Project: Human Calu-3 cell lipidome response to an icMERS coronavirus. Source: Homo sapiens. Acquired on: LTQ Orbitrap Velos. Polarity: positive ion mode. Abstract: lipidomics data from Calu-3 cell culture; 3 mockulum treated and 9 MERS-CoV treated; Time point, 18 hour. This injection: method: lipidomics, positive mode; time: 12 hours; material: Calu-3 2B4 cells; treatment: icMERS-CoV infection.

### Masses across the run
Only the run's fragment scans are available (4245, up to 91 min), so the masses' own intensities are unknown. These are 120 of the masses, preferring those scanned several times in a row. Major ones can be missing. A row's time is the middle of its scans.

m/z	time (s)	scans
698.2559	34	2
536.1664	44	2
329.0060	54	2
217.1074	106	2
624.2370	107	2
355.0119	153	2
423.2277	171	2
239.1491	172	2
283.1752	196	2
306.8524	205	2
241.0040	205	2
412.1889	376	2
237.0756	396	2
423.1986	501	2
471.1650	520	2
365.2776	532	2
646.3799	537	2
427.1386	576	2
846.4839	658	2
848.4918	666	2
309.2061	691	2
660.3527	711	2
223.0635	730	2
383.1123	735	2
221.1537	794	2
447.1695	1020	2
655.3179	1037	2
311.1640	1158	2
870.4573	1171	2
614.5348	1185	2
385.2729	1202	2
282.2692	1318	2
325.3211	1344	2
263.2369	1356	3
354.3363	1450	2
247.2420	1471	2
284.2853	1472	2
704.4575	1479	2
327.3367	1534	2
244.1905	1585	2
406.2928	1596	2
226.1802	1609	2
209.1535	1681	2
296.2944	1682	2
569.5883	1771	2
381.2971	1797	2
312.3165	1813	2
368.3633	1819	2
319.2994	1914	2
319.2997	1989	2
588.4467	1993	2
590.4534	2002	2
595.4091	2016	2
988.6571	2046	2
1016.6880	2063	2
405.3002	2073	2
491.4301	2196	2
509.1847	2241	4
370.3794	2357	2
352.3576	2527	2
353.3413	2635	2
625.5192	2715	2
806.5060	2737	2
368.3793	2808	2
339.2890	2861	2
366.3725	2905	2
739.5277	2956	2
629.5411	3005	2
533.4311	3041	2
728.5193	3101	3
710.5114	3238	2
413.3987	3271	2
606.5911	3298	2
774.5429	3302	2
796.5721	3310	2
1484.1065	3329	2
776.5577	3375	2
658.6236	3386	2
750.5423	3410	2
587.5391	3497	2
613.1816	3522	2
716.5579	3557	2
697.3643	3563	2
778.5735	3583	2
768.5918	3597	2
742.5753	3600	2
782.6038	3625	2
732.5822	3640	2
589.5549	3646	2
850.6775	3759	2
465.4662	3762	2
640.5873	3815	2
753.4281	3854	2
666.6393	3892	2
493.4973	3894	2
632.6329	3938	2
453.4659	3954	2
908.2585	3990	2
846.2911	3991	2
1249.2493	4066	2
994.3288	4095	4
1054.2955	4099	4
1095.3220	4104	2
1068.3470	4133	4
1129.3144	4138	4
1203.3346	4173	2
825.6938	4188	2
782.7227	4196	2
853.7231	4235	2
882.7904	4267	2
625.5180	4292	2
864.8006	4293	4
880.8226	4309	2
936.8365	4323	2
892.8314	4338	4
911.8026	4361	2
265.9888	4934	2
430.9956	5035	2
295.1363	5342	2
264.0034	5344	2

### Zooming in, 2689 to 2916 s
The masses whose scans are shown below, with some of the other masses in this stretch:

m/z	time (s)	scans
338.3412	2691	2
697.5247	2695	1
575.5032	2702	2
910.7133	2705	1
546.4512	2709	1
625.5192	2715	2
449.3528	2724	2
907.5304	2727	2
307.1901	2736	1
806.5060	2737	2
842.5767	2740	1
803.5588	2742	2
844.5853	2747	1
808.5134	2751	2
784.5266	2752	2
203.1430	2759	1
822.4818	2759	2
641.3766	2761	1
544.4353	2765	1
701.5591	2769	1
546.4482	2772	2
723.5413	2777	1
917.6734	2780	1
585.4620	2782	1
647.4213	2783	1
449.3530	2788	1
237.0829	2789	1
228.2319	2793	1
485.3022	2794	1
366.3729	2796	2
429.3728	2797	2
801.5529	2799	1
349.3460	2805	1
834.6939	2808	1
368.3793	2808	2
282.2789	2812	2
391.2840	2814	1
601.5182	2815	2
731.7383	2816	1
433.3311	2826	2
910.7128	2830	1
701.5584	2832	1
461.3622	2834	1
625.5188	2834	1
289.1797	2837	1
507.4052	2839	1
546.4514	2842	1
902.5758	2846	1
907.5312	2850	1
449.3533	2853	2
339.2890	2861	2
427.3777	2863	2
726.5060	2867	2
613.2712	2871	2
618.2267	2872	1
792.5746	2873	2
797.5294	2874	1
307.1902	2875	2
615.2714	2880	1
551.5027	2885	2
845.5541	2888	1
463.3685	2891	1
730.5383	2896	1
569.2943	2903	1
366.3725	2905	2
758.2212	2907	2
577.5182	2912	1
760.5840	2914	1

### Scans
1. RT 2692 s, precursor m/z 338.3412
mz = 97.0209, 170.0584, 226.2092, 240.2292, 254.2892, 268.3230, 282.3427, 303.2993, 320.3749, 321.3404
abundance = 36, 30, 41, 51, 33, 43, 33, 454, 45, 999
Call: Best ion formula, uncertain: C22H44NO+.

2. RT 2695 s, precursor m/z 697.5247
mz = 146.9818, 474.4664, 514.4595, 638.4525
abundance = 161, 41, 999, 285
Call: Lipid SM 32:1;O2 (C37H75N2O6P, [M+Na]+); chains and positions are not fixed.
Assigned peaks:
- 146.9818 C2H5NaO4P+
- 514.4595 C32H61NNaO2+
- 638.4525 C34H66NNaO6P+

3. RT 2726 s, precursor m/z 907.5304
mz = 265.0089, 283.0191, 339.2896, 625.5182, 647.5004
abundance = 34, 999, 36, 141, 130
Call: C47H81NaO13P+; most likely C47H81O13P as [M+Na]+. No structure assigned. Class: Glycerophospholipids.
Assigned peaks:
- 283.0191 C6H13NaO9P+

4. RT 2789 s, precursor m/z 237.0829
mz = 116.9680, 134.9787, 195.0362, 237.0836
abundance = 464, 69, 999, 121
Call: Reads as inorganic or metal-containing ion.

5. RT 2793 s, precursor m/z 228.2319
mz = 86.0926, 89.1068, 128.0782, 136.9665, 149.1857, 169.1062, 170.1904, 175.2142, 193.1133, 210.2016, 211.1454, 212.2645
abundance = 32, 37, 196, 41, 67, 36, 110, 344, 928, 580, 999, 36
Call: Best ion formula, uncertain: C14H30NO+. Some main peaks are unassigned, so the spectrum may be mixed.

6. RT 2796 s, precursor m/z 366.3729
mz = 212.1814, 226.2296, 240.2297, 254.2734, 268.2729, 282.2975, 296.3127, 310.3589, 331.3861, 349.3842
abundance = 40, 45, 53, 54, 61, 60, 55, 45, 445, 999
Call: Composition C24H48NO+; not identified further. A better scan would help confirm this. Some main peaks are unassigned, so the spectrum may be mixed.

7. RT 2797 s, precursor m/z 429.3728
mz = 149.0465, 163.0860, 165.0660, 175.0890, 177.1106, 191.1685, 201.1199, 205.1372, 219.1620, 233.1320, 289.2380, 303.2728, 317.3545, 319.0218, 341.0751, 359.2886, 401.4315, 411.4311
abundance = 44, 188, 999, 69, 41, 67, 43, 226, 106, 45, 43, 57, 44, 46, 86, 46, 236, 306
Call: Composition C29H49O2+; not identified further. A better scan would help confirm this. Some main peaks are unassigned, so the spectrum may be mixed.

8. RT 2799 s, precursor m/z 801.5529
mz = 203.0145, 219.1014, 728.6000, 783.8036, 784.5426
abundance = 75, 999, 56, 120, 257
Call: Best ion formula, uncertain: C48H73N4O6+. This ion alone may not settle the call.
Assigned peaks:
- 219.1014 C13H15O3+

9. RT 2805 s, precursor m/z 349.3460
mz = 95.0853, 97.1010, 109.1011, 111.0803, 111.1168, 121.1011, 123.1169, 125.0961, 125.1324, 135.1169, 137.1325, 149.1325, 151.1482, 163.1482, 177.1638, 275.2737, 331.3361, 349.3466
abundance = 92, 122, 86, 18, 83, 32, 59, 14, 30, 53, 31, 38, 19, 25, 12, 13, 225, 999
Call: Likely the lipid FA 24:1 (C24H46O2, [M+H-H2O]+).
Assigned peaks:
- 95.0853 C7H11+
- 97.1010 C7H13+
- 109.1011 C8H13+
- 111.0803 C7H11O+
- 111.1168 C8H15+
- 121.1011 C9H13+
- 123.1169 C9H15+
- 125.0961 C8H13O+
- 125.1324 C9H17+
- 135.1169 C10H15+
- 137.1325 C10H17+
- 149.1325 C11H17+
- 151.1482 C11H19+
- 163.1482 C12H19+
- 177.1638 C13H21+
- 275.2737 C20H35+
- 331.3361 C24H43+
- 349.3466 C24H45O+ (precursor)

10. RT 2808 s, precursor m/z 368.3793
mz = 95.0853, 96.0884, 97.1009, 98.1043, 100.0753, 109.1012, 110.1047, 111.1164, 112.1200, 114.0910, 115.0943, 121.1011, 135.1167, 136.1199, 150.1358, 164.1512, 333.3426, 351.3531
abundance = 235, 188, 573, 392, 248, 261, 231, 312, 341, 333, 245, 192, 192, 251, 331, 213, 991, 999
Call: Losses from the precursor: NH3 to 351.3531, H2O + NH3 to 333.3426. By mass alone: 135.1167 C10H15+, 121.1011 C9H13+, 111.1164 C8H15+, 109.1012 C8H13+, 97.1009 C7H13+, 95.0853 C7H11+.

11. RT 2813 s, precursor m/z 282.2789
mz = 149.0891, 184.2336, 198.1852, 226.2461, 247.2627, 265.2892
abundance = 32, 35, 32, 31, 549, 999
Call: Composition C18H36NO+; not identified further. A better scan would help confirm this. Some main peaks are unassigned, so the spectrum may be mixed.

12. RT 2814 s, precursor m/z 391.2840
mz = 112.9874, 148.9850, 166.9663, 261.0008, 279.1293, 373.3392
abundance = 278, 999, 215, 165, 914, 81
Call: Best ion formula, uncertain: C24H39O4+. A better scan would help confirm this. Some main peaks are unassigned, so the spectrum may be mixed.

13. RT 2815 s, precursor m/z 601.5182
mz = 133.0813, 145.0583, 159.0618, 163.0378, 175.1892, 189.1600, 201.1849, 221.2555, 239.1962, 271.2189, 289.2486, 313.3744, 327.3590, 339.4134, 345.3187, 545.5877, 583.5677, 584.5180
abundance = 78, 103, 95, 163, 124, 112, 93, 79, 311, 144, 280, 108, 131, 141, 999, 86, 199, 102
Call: Best ion formula, uncertain: C39H69O4+.

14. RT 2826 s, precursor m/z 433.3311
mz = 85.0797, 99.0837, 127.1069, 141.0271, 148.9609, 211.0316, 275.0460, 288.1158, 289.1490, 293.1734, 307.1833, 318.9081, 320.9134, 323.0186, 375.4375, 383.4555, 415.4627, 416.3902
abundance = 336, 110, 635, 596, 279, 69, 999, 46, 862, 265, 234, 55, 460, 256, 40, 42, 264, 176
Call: Best ion formula, uncertain: C27H45O4+. Some main peaks are unassigned, so the spectrum may be mixed.

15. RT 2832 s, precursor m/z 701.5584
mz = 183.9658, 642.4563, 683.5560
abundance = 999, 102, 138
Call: Best ion formula, uncertain: C39H78N2O6P+. A better scan would help confirm this.

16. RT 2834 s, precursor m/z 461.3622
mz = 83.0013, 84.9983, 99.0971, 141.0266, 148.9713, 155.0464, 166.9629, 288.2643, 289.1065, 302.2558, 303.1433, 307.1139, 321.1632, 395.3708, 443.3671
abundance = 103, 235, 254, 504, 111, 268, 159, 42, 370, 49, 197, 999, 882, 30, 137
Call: Best ion formula, uncertain: C29H49O4+. A better scan would help confirm this. Some main peaks are unassigned, so the spectrum may be mixed.

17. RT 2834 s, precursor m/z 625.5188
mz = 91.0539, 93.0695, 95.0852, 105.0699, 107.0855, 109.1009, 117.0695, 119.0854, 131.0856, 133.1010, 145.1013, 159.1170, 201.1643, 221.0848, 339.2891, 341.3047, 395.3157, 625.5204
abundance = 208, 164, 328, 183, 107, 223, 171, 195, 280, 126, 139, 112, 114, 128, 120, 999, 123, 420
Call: Best ion formula, uncertain: C41H69O4+.
Assigned peaks:
- 91.0539 C7H7+
- 93.0695 C7H9+
- 95.0852 C7H11+
- 105.0699 C8H9+
- 107.0855 C8H11+
- 109.1009 C8H13+
- 117.0695 C9H9+
- 119.0854 C9H11+
- 131.0856 C10H11+
- 133.1010 C10H13+
- 145.1013 C11H13+
- 159.1170 C12H15+
- 201.1643 C15H21+
- 339.2891 C21H39O3+
- 341.3047 C21H41O3+
- 395.3157 C24H43O4+
- 625.5204 C41H69O4+ (precursor)

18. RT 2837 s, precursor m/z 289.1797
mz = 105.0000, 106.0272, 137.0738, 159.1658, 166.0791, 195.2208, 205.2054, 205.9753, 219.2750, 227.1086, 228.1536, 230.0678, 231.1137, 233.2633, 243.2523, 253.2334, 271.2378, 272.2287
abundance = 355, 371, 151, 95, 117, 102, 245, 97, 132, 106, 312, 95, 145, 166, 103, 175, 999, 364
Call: Best ion formula, uncertain: C18H25O3+. A better scan would help confirm this. Some main peaks are unassigned, so the spectrum may be mixed.

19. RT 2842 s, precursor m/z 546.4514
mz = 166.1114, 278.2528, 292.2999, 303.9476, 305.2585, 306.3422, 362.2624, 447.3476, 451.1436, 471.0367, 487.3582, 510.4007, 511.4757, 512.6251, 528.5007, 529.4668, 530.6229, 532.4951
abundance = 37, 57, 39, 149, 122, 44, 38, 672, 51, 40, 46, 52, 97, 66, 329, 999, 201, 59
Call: Best ion formula, uncertain: C34H60NO4+. Some main peaks are unassigned, so the spectrum may be mixed.

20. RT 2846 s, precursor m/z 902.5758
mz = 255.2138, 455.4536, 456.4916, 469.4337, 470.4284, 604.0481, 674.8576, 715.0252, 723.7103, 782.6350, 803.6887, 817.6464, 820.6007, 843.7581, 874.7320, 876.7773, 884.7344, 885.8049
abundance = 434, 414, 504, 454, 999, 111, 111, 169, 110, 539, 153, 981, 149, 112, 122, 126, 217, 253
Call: Best ion formula, uncertain: C47H85NO13P+. A better scan would help confirm this. Some main peaks are unassigned, so the spectrum may be mixed.

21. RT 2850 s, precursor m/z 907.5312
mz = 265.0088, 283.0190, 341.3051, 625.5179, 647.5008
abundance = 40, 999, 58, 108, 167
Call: C47H81NaO13P+; most likely C47H81O13P as [M+Na]+. No structure assigned. Class: Glycerophospholipids.
Assigned peaks:
- 265.0088 C6H11NaO8P+
- 283.0190 C6H13NaO9P+
- 341.3051 C21H41O3+

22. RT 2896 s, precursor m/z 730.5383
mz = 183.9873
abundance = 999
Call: Best ion formula, uncertain: C40H77NO8P+.

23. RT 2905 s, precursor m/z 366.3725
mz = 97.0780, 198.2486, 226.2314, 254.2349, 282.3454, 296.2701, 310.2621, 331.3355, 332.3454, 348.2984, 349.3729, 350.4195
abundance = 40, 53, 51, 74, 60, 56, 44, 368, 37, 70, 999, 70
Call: Composition C24H48NO+; not identified further. A better scan would help confirm this.

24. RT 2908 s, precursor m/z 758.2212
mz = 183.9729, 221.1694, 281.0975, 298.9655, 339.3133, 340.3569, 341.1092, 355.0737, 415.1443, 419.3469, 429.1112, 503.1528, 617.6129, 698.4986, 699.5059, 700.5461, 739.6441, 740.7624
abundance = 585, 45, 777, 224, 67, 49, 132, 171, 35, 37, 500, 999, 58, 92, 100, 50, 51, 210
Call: Reads as siloxane background ion. A better scan would help confirm this.

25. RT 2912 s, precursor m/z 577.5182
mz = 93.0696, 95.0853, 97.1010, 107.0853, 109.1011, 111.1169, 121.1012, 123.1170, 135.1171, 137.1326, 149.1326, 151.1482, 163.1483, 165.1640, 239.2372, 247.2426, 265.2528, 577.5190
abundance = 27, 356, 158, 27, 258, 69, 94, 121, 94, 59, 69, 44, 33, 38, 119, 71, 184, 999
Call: Composition C37H69O4+; not identified further. Class: Glycerolipids.
Assigned peaks:
- 93.0696 C7H9+
- 95.0853 C7H11+
- 97.1010 C7H13+
- 107.0853 C8H11+
- 109.1011 C8H13+
- 111.1169 C8H15+
- 121.1012 C9H13+
- 123.1170 C9H15+
- 135.1171 C10H15+
- 137.1326 C10H17+
- 149.1326 C11H17+
- 151.1482 C11H19+
- 163.1483 C12H19+
- 165.1640 C12H21+
- 239.2372 C16H31O+
- 247.2426 C18H31+
- 265.2528 C18H33O+
- 577.5190 C37H69O4+ (precursor)

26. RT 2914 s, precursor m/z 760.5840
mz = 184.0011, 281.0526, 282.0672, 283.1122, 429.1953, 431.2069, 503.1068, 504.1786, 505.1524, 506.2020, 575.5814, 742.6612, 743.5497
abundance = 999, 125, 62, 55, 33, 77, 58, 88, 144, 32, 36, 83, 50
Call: Composition C42H83NO8P+; not identified further. Class: Glycerophospholipids.
Assigned peaks:
- 184.0011 C3H7NO6P+

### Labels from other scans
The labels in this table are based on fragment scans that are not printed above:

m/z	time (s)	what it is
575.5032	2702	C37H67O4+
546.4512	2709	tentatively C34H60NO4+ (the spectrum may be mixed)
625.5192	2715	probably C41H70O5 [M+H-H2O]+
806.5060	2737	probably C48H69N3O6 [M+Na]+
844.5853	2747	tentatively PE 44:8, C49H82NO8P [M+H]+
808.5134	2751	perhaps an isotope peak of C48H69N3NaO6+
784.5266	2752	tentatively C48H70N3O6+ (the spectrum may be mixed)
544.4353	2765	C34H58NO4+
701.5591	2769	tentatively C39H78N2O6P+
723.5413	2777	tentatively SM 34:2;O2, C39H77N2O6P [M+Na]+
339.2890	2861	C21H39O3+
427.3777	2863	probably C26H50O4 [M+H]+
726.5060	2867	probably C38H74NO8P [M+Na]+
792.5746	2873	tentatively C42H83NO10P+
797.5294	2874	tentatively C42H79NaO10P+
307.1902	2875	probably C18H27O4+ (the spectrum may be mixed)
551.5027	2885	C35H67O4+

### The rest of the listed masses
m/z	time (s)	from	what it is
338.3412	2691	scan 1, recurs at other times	tentatively C22H44NO+ (perhaps background, or a peak's tail)
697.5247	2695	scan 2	SM 32:1;O2, C37H75N2O6P [M+Na]+
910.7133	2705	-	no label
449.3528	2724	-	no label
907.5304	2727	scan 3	probably C47H81O13P [M+Na]+
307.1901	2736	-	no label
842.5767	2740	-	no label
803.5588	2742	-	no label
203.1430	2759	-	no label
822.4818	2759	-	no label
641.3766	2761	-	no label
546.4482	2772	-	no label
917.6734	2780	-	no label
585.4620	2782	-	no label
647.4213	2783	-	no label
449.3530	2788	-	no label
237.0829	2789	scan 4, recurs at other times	probably an inorganic or metal-containing ion (perhaps background, or a peak's tail)
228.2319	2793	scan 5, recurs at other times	tentatively C14H30NO+ (the spectrum may be mixed) (perhaps background, or a peak's tail)
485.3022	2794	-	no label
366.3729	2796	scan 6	probably C24H48NO+ (the spectrum may be mixed)
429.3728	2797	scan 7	probably C29H49O2+ (the spectrum may be mixed)
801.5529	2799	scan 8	tentatively C48H73N4O6+
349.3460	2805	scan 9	likely FA 24:1, C24H46O2 [M+H-H2O]+
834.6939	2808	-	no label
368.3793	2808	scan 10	no label
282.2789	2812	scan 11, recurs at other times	probably C18H36NO+ (the spectrum may be mixed) (perhaps background, or a peak's tail)
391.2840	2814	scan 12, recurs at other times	tentatively C24H39O4+ (the spectrum may be mixed) (perhaps background, or a peak's tail)
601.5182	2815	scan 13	tentatively C39H69O4+
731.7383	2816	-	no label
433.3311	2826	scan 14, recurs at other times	tentatively C27H45O4+ (the spectrum may be mixed) (perhaps background, or a peak's tail)
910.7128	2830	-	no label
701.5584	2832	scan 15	tentatively C39H78N2O6P+
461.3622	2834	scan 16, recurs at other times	tentatively C29H49O4+ (the spectrum may be mixed) (perhaps background, or a peak's tail)
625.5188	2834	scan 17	tentatively C41H69O4+
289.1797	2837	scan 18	tentatively C18H25O3+ (the spectrum may be mixed)
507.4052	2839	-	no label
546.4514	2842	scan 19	tentatively C34H60NO4+ (the spectrum may be mixed)
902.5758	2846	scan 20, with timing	probably [M+NH4]+ of the molecule that gives 907.5312 (C47H81O13P)
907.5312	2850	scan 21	probably C47H81O13P [M+Na]+
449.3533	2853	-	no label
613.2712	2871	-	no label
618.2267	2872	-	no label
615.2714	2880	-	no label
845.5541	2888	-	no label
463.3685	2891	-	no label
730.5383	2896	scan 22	tentatively C40H77NO8P+
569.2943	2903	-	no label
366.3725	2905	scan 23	probably C24H48NO+
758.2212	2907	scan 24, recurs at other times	probably a siloxane background ion (perhaps background, or a peak's tail)
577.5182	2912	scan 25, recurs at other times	C37H69O4+ (perhaps background, or a peak's tail)
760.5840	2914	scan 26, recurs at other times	C42H83NO8P+ (perhaps background, or a peak's tail)

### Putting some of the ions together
- At 2850 s, 2 masses probably come from one molecule, C47H81O13P: 907.5312 [M+Na]+ and 902.5758 [M+NH4]+.